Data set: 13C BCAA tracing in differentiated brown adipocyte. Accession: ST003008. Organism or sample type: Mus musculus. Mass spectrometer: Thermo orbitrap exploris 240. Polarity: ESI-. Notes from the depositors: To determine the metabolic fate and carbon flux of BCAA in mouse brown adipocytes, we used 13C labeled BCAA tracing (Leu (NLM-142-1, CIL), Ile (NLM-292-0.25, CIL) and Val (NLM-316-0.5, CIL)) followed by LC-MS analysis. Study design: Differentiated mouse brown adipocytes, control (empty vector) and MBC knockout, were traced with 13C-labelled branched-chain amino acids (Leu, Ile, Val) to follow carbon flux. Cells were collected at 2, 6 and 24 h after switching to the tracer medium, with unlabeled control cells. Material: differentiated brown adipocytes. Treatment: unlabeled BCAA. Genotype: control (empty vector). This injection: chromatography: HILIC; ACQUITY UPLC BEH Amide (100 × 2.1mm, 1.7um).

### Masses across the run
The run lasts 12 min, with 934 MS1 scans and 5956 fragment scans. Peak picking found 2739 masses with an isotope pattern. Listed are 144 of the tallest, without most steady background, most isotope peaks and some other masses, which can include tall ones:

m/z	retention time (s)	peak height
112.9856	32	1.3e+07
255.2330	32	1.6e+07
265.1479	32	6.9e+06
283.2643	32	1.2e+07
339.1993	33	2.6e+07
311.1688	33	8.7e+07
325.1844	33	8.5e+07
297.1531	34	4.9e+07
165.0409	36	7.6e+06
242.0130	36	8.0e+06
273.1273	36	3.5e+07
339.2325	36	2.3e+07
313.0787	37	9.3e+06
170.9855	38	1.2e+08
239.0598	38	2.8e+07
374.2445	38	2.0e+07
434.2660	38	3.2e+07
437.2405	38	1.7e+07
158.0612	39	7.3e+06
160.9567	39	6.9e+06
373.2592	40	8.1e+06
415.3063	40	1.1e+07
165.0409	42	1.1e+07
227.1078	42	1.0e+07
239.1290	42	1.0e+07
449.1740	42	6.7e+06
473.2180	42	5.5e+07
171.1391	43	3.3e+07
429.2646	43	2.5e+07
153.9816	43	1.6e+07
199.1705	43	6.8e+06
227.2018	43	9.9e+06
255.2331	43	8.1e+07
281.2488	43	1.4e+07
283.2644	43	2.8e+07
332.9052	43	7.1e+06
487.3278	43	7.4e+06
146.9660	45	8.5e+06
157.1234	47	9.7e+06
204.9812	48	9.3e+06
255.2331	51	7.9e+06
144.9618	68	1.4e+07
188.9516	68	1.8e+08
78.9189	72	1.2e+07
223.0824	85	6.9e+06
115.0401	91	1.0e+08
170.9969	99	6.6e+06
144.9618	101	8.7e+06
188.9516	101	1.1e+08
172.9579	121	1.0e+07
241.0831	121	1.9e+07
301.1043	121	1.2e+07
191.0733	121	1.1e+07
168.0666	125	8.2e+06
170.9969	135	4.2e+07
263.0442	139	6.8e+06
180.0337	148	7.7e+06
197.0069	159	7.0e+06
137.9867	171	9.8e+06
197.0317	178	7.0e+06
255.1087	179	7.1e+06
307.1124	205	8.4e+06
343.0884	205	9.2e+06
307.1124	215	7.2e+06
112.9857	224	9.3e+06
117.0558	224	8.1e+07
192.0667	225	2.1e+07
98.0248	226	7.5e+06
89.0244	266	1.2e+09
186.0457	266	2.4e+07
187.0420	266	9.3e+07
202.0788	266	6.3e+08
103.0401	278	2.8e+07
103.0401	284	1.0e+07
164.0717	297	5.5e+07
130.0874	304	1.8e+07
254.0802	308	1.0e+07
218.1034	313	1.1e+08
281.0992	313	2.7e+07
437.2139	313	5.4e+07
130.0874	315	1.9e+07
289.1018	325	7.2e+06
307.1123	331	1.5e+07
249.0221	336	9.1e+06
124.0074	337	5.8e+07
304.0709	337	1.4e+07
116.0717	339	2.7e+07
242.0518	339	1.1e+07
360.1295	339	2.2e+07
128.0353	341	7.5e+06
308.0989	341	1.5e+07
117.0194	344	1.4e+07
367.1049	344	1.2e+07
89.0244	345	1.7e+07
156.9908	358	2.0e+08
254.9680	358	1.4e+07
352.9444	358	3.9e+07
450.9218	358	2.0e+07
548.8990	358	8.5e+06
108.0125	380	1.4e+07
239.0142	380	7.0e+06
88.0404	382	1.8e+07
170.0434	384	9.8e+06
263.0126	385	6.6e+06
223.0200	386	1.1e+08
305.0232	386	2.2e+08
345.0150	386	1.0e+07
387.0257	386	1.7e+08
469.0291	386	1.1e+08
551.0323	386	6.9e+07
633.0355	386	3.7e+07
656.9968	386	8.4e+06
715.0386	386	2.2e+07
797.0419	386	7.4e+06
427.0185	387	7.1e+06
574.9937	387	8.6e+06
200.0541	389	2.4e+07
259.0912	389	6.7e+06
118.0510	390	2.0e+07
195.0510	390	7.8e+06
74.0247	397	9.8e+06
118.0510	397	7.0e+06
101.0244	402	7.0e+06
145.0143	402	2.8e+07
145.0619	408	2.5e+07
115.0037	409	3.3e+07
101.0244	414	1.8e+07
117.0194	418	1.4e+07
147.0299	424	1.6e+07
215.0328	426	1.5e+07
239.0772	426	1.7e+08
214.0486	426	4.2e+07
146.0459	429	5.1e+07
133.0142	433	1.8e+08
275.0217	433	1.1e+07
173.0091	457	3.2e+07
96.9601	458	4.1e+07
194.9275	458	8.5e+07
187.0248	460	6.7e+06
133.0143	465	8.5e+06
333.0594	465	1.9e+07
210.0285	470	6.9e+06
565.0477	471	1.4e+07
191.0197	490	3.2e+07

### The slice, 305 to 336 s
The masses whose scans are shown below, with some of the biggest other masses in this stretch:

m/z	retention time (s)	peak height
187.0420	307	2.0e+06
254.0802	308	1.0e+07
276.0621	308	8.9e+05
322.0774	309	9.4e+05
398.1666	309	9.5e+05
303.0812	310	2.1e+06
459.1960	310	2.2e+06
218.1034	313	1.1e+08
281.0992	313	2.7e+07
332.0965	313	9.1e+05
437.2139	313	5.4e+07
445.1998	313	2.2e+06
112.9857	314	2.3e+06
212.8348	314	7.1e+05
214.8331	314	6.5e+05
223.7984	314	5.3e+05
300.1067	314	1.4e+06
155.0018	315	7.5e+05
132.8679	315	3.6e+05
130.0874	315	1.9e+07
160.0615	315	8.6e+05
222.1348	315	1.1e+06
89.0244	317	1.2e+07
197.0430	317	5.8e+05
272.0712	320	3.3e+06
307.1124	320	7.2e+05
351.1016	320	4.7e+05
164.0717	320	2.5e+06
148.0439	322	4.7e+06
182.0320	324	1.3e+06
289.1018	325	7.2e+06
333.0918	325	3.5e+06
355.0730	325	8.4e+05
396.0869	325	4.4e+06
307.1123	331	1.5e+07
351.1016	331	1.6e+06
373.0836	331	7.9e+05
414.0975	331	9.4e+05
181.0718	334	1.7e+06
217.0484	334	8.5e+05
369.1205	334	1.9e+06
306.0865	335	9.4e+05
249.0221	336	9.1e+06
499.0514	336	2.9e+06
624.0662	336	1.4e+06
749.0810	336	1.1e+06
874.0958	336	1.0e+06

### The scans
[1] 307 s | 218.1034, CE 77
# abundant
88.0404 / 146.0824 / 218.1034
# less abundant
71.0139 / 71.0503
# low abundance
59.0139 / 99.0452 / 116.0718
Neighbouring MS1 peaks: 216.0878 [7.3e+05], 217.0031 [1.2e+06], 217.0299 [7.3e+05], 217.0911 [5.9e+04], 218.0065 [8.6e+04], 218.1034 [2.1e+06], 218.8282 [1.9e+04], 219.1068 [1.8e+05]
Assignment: Level 2: pantothenic acid | C9H17NO5 | [M-H]- | CC(C)(CO)C(O)C(=O)NCCC(=O)O.
Peaks: 59.0139: C2H3O2- acetate or sugar cross-ring ion | 71.0139: C3H3O2- | 71.0503: C4H7O- | 88.0404: C3H6NO2- | 99.0452: C5H7O2- | 116.0718: C5H10NO2- | 146.0824: C6H12NO3- | 218.1034: C9H16NO5- precursor

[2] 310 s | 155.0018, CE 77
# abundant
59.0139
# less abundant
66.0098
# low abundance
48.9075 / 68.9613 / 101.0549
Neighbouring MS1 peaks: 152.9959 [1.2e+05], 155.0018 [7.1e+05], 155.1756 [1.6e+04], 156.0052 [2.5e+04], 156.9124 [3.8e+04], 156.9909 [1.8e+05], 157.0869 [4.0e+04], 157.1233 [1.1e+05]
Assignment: Ion formula probably C3H7O5S-. A better scan would help confirm this. (p = 0.87).
Peaks: 59.0139: C2H3O2-

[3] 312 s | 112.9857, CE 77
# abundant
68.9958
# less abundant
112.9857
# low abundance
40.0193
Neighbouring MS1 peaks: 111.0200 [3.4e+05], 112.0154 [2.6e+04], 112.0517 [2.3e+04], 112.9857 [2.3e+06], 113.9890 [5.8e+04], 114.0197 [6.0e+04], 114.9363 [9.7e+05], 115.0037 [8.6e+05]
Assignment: Likely Trifluoroacetic acid, O=C(O)C(F)(F)F (C2HF3O2, [M-H]-). (p = 0.82). Class: Carboxylic acids and derivatives.
Peaks: 68.9958: CF3- | 112.9857: C2F3O2- precursor
Candidates for C2HF3O2 [M-H]-, with the chance of each: Trifluoroacetic acid, O=C(O)C(F)(F)F: 82% | other: 18%

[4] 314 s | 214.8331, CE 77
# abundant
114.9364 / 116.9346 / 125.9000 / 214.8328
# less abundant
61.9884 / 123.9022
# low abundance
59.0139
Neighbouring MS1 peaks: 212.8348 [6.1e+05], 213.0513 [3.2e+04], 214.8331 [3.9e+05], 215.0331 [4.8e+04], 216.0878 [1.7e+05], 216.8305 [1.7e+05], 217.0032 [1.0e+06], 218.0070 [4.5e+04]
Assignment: Likely inorganic or metal-containing ion. (p = 0.80)

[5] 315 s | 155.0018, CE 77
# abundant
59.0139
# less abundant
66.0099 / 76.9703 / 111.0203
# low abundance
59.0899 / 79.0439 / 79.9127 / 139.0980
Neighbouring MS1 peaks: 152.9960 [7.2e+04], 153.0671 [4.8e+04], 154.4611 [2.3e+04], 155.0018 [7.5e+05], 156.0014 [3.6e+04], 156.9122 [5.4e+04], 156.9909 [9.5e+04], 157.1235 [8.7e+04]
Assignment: Ion formula probably C3H7O5S-. A better scan would help confirm this. (p = 0.85).
Peaks: 59.0139: C2H3O2- | 76.9703: CHO2S-

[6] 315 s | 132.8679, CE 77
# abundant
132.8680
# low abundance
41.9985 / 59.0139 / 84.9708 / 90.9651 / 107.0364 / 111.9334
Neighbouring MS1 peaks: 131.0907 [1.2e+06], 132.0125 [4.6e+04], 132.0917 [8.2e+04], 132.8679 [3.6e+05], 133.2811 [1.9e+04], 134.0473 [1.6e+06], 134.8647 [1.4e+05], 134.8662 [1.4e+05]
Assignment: Unassigned.

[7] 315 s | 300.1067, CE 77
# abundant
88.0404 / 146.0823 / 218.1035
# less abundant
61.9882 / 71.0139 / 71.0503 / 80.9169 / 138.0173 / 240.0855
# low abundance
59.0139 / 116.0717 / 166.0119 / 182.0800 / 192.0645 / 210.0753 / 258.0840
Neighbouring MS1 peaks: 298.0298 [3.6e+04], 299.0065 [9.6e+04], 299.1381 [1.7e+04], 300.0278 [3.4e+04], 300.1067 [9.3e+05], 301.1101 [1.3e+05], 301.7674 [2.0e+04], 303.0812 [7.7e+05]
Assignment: Comes out with scan 1, and together they fit one molecule, C9H17NO5, as [M-H]- there and [M-H+CH3COONa]- here. Without that clue: Neutral losses: C2H4O2 to 240.0855. Fragments with one fitting formula: 146.0823 C6H12NO3-, 88.0404 C3H6NO2-, 71.0503 C4H7O-, 71.0139 C3H3O2-.

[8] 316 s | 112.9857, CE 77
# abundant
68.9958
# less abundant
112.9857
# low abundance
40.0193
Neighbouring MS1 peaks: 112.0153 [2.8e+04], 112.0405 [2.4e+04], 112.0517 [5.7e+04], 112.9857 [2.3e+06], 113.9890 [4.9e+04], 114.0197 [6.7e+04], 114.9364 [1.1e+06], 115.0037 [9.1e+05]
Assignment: Likely Trifluoroacetic acid, O=C(O)C(F)(F)F (C2HF3O2, [M-H]-). (p = 0.82). Class: Carboxylic acids and derivatives.
Peaks: 68.9958: CF3- | 112.9857: C2F3O2- precursor
Candidates for C2HF3O2 [M-H]-, with the chance of each: Trifluoroacetic acid, O=C(O)C(F)(F)F: 82% | other: 18%

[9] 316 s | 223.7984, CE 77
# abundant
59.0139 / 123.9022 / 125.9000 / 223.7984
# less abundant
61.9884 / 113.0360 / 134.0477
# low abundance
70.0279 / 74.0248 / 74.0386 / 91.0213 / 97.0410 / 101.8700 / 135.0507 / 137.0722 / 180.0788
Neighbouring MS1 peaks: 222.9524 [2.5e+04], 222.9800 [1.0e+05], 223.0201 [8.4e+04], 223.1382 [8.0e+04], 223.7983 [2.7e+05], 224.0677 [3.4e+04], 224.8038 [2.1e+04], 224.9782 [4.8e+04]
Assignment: Likely inorganic or metal-containing ion. (p = 0.80)

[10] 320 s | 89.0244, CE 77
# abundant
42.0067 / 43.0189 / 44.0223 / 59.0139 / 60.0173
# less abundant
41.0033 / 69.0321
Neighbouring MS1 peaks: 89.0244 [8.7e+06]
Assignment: Composition C3H5O3-; not identified further. Some main peaks are unassigned, so the spectrum may be mixed.

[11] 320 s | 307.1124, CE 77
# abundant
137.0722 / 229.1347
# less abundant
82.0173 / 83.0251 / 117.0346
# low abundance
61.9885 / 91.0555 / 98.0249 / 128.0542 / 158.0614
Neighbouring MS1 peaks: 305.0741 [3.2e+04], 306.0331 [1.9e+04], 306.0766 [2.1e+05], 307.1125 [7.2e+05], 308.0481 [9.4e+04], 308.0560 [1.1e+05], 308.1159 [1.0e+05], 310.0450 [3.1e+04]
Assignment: Likely benzylpenilloic acid, CC1(C)SC(CNC(=O)Cc2ccccc2)NC1C(=O)O (C15H20N2O3S, [M-H]-). (p = 0.73). Class: Carboxylic acids and derivatives.
Peaks: 83.0251: C3H3N2O- | 98.0249: C4H4NO2- | 117.0346: C8H5O- | 137.0722: C7H9N2O- | 158.0614: C10H8NO- | 229.1347: C14H17N2O-
Candidates for C15H20N2O3S [M-H]-, with the chance of each: benzylpenilloic acid, CC1(C)SC(CNC(=O)Cc2ccccc2)NC1C(=O)O: 73% | other: 27%

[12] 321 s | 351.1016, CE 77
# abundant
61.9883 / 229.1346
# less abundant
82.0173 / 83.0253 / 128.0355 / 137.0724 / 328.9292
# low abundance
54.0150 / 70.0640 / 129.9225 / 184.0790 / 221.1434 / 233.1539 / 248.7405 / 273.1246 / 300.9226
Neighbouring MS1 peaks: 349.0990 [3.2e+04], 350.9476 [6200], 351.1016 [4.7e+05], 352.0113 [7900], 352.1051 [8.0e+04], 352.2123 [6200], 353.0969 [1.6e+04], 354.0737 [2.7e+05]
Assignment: Ion formula probably C16H19N2O5S-. Another ion of the same compound would help confirm this. (p = 0.56).
Peaks: 83.0253: C3H3N2O- | 128.0355: C5H6NO3- | 137.0724: C7H9N2O- | 229.1346: C14H17N2O- | 273.1246: C15H17N2O3-

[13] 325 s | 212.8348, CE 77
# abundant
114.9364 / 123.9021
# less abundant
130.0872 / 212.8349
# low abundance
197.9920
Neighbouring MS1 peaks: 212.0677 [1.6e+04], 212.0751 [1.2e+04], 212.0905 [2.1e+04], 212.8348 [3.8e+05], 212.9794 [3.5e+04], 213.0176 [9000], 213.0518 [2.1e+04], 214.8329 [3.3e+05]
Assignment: Likely inorganic or metal-containing ion. A better scan would help confirm this. (p = 0.78)

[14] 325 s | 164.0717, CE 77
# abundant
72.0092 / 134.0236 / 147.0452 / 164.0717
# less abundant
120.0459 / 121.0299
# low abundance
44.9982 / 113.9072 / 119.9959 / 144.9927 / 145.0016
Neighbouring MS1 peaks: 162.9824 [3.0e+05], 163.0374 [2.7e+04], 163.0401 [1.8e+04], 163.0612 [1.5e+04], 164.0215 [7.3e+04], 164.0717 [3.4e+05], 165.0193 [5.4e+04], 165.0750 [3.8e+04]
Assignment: Likely Phenylalanine, NC(Cc1ccccc1)C(=O)O (C9H11NO2, [M-H]-). (p = 0.87). Class: Carboxylic acids and derivatives.
Peaks: 72.0092: C2H2NO2- | 120.0459: C7H6NO- | 121.0299: C7H5O2- | 147.0452: C9H7O2- | 164.0717: C9H10NO2- precursor
Candidates for C9H11NO2 [M-H]-, with the chance of each: Phenylalanine, NC(Cc1ccccc1)C(=O)O: 87% | other: 13%

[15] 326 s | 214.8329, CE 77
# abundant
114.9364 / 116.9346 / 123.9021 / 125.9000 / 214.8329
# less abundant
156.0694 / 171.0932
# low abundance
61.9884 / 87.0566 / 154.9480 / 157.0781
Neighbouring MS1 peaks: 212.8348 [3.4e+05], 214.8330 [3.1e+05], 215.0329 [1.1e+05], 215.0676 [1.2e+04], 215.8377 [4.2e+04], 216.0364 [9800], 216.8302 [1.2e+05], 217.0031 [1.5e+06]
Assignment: Likely inorganic or metal-containing ion. (p = 0.80)

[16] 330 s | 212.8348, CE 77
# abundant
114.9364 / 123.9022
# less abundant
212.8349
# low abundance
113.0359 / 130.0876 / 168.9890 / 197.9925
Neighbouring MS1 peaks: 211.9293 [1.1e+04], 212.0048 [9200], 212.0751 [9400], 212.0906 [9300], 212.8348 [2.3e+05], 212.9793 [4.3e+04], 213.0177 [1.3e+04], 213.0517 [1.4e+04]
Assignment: Likely inorganic or metal-containing ion. (p = 0.80)

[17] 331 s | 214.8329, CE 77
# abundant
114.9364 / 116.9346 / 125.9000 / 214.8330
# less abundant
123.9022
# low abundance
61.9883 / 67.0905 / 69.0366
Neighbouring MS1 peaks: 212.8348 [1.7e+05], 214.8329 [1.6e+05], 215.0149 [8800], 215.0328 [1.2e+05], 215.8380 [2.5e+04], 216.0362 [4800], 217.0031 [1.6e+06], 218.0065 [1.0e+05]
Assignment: Likely inorganic or metal-containing ion. (p = 0.80)

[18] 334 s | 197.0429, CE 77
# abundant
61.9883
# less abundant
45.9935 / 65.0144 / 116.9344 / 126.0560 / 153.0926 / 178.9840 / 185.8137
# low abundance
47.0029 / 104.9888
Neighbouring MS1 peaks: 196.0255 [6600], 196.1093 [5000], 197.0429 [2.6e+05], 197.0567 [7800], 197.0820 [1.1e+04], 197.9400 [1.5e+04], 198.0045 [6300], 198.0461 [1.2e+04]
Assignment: No confident match or formula.

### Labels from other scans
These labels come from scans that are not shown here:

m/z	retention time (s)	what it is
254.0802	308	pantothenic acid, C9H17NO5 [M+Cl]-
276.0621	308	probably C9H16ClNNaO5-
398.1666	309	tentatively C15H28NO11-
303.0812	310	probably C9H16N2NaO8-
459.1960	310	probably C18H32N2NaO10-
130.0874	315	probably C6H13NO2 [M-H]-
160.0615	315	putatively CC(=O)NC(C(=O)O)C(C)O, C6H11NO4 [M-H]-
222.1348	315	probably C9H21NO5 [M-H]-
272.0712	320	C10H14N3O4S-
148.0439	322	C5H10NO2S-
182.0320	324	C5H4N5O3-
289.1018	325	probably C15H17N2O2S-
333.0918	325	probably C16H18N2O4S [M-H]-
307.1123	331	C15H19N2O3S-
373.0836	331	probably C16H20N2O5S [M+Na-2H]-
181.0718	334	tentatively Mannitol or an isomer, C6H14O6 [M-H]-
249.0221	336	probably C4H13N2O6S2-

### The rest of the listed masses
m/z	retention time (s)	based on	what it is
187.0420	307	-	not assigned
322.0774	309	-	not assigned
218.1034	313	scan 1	putatively pantothenic acid, C9H17NO5 [M-H]-
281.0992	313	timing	probably [M+NO3]- of the molecule that gives 218.1034 (putatively pantothenic acid)
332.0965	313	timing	probably [M+CF3COO]- of the molecule that gives 218.1034 (putatively pantothenic acid)
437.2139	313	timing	probably [2M-H]- of the molecule that gives 218.1034 (putatively pantothenic acid)
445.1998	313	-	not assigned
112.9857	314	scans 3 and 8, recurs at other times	likely Trifluoroacetic acid, C2HF3O2 [M-H]-, usually a lab contaminant (perhaps background, or a peak's tail)
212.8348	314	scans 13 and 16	probably an inorganic or metal-containing ion
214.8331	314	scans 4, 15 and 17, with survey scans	probably an isotope peak of 212.8348
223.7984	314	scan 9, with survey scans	probably an isotope peak of 221.8005
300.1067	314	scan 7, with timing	probably [M-H+CH3COONa]- of the molecule that gives 218.1034 (putatively pantothenic acid)
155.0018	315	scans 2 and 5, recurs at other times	tentatively C3H7O5S- (perhaps background, or a peak's tail)
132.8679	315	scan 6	not assigned
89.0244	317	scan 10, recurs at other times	probably C3H5O3- (the spectrum may be mixed) (perhaps background, or a peak's tail)
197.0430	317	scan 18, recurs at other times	not assigned (perhaps background, or a peak's tail)
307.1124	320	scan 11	likely benzylpenilloic acid, C15H20N2O3S [M-H]-
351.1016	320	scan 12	tentatively C16H19N2O5S-
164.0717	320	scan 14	likely Phenylalanine, C9H11NO2 [M-H]-
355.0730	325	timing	probably [M+Na-2H]- of the molecule that gives 333.0918 (C16H18N2O4S)
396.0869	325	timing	probably [M+NO3]- of the molecule that gives 333.0918 (C16H18N2O4S)
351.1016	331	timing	probably [M-H]- of the molecule that gives 373.0836 (C16H20N2O5S)
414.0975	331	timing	probably [M+NO3]- of the molecule that gives 373.0836 (C16H20N2O5S)
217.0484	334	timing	probably [M+Cl]- of the molecule that gives 181.0718 (tentatively Mannitol or an isomer)
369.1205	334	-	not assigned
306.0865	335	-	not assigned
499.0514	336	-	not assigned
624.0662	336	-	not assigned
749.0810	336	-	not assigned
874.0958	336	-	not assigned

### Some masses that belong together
- At 313 s, 5 masses probably come from one molecule, putatively pantothenic acid (C9H17NO5): 218.1034 [M-H]-, 281.0992 [M+NO3]-, 300.1067 [M-H+CH3COONa]-, 332.0965 [M+CF3COO]- and 437.2139 [2M-H]-.
- At 325 s, 3 masses probably come from one molecule, C16H18N2O4S: 333.0918 [M-H]-, 396.0869 [M+NO3]- and 355.0730 [M+Na-2H]-.
- At 331 s, 3 masses probably come from one molecule, C16H20N2O5S: 373.0836 [M+Na-2H]-, 351.1016 [M-H]- and 414.0975 [M+NO3]-.
- At 334 s, 2 masses probably come from one molecule, tentatively Mannitol or an isomer (C6H14O6): 181.0718 [M-H]- and 217.0484 [M+Cl]-.